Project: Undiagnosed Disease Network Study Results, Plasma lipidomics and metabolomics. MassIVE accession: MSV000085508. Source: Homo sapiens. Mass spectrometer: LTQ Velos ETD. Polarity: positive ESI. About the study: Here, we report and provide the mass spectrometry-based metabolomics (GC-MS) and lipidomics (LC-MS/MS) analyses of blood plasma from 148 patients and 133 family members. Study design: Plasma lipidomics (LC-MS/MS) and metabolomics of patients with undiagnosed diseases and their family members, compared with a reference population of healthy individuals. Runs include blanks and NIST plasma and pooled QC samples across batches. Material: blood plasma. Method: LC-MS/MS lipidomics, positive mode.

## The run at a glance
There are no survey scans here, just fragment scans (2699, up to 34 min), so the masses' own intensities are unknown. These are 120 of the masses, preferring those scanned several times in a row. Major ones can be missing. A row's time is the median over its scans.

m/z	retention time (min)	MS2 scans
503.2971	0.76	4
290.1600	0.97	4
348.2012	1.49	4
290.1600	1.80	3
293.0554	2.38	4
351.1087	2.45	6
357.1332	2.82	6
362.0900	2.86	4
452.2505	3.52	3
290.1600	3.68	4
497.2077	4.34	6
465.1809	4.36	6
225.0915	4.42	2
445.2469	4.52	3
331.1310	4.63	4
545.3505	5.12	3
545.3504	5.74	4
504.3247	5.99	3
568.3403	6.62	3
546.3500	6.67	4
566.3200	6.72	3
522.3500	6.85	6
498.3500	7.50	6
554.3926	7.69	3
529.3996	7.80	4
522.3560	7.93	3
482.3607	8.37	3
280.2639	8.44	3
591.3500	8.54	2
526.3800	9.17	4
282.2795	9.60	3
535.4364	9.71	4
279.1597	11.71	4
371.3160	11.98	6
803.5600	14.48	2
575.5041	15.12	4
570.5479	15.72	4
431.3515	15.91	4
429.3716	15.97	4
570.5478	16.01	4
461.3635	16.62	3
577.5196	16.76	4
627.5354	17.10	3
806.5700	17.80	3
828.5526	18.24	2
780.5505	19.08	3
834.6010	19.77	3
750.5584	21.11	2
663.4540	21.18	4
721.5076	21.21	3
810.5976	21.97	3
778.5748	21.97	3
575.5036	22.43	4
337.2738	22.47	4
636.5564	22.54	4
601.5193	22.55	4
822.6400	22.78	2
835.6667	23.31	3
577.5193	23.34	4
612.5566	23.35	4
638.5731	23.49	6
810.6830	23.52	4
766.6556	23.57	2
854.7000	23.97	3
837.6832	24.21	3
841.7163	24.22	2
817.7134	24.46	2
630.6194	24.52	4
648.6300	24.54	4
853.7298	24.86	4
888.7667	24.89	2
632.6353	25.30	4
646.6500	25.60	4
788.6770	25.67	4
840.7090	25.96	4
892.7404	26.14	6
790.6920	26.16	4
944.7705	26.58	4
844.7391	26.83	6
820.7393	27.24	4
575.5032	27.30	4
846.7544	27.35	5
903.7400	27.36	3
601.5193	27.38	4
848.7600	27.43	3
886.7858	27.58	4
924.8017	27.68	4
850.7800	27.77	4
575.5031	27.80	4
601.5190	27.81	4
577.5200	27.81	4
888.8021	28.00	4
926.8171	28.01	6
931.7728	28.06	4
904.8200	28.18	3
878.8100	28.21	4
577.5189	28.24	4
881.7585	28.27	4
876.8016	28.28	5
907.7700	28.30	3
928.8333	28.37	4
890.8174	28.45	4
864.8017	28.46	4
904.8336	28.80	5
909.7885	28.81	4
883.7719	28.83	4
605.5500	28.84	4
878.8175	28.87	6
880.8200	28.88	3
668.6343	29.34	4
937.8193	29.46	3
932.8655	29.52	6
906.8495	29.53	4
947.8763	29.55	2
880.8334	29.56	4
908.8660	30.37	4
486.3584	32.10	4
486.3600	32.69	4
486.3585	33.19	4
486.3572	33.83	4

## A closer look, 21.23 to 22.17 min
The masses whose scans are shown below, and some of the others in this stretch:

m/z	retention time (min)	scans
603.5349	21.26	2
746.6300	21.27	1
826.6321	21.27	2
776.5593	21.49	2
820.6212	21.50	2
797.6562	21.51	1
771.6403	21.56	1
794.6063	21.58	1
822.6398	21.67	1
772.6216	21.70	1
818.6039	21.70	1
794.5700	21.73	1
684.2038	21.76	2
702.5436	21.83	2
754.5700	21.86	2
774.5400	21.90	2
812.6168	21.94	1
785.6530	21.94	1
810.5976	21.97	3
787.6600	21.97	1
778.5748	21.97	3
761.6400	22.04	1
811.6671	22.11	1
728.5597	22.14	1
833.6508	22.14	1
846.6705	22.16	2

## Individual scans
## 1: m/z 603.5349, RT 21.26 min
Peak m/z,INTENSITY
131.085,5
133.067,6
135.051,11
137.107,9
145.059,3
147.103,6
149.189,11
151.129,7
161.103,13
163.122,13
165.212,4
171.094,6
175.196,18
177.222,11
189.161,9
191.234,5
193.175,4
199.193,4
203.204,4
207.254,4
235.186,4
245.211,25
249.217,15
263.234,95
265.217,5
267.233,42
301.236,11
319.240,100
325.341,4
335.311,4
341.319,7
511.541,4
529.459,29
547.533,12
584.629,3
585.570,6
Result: Tentative composition C39H71O4+.

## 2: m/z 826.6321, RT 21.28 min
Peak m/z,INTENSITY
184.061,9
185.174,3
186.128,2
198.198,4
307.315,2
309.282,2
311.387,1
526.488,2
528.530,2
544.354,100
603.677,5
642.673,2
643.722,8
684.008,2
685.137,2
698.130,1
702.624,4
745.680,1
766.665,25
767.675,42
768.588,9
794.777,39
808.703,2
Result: The ion is C47H89NO8P+. A better scan would help confirm this. Some main peaks are unassigned, so the spectrum may be mixed.

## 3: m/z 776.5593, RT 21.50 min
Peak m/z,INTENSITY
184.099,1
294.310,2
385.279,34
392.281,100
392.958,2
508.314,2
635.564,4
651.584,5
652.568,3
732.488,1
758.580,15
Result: Tentative composition C45H79NO7P+.
Annotated peaks:
392.281 C23H38NO4+

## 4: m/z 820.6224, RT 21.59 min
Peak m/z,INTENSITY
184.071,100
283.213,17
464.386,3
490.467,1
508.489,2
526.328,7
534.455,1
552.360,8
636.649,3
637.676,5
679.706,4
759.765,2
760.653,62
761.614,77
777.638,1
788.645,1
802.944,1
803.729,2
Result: Tentative composition C48H87NO7P+.

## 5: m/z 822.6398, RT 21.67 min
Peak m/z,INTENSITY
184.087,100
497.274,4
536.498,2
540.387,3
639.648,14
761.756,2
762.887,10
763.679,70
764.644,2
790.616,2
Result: Tentative composition C48H89NO7P+. A better scan would help confirm this.

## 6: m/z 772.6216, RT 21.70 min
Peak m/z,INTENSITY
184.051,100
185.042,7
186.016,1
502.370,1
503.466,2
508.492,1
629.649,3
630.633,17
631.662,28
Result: Tentative composition C44H87NO7P+.

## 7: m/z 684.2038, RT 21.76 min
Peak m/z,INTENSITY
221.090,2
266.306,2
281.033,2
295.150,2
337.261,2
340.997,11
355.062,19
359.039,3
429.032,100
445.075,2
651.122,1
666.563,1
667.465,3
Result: Likely siloxane background ion. A better scan would help confirm this.

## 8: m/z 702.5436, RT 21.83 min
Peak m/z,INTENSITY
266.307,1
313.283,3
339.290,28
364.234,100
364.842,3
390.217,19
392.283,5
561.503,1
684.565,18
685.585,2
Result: The ion is C39H77NO7P+.

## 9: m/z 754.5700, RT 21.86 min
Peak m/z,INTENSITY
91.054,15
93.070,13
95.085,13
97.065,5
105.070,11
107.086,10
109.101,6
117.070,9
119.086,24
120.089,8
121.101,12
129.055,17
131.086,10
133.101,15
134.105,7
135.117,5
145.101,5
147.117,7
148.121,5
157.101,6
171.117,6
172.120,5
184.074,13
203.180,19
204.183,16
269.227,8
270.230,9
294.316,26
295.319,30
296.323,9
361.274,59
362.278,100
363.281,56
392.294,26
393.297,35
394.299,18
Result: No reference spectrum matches. No confident formula. Low-mass fragments fit 171.117 C13H15+, 157.101 C12H13+, 147.117 C11H15+, 135.117 C10H15+, 133.101 C10H13+, 131.086 C10H11+, 129.055 C6H9O3+, 121.101 C9H13+, 119.086 C9H11+, 117.070 C9H9+, 109.101 C8H13+, 107.086 C8H11+, 105.070 C8H9+, 95.085 C7H11+, 93.070 C7H9+, 91.054 C7H7+.

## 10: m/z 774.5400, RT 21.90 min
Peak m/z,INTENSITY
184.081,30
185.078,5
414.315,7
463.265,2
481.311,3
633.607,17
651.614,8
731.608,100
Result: The ion is C43H78NNaO7P+. This ion alone may not settle the call. Some main peaks are unassigned, so the spectrum may be mixed.

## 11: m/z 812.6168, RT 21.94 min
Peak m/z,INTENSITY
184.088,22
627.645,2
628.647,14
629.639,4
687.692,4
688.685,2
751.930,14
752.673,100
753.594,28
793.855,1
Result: Tentative composition C46H87NO8P+. A better scan would help confirm this. Some main peaks are unassigned, so the spectrum may be mixed.

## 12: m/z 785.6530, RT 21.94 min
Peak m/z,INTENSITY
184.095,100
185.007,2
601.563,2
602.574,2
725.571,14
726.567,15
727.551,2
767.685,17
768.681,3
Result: Tentative composition C45H90N2O6P+.

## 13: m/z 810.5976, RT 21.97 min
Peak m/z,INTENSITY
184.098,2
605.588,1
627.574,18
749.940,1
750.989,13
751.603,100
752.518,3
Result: Tentative composition C44H86NNaO8P+. A better scan would help confirm this.

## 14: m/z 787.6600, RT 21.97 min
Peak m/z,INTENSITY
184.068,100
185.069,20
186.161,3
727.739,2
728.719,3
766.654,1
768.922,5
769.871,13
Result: Tentative composition C45H90N2O6P+. The selected precursor is its M+2 isotope peak.

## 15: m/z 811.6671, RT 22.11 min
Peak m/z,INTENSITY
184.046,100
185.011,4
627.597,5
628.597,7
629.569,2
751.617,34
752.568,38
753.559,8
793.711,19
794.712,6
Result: The ion is C47H92N2O6P+. A better scan would help confirm this. Some main peaks are unassigned, so the spectrum may be mixed.

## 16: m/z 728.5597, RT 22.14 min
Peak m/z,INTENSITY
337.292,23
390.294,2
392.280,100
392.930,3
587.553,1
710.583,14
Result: The ion is C41H79NO7P+. A better scan would help confirm this.
Annotated peaks:
392.280 C23H38NO4+

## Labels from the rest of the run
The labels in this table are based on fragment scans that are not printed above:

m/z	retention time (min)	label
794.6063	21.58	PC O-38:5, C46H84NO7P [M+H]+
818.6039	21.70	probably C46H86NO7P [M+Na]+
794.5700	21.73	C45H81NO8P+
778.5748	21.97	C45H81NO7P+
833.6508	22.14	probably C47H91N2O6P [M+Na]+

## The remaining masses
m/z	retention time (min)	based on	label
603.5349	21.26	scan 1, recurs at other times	tentatively C39H71O4+ (perhaps background, or a peak's tail)
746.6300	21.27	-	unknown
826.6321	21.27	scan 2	probably C47H89NO8P+ (the spectrum may be mixed)
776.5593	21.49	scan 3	tentatively C45H79NO7P+
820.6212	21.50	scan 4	tentatively C48H87NO7P+
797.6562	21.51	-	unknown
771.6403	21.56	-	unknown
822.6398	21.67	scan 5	tentatively C48H89NO7P+
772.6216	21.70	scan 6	tentatively C44H87NO7P+
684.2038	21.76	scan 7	probably a siloxane background ion
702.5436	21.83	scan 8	probably C39H77NO7P+
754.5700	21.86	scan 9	unknown
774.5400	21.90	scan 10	probably C43H78NNaO7P+ (the spectrum may be mixed)
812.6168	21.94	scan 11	tentatively C46H87NO8P+ (the spectrum may be mixed)
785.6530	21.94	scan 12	tentatively C45H90N2O6P+
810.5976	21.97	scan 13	tentatively C44H86NNaO8P+
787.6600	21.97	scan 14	perhaps an isotope peak of C45H90N2O6P+
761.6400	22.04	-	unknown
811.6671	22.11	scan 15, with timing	probably [M+H]+ of the molecule that gives 833.6508 (C47H91N2O6P)
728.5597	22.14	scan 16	probably C41H79NO7P+
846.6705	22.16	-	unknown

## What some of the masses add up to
- At 22.14 min, 2 masses probably come from one molecule, C47H91N2O6P: 833.6508 [M+Na]+ and 811.6671 [M+H]+.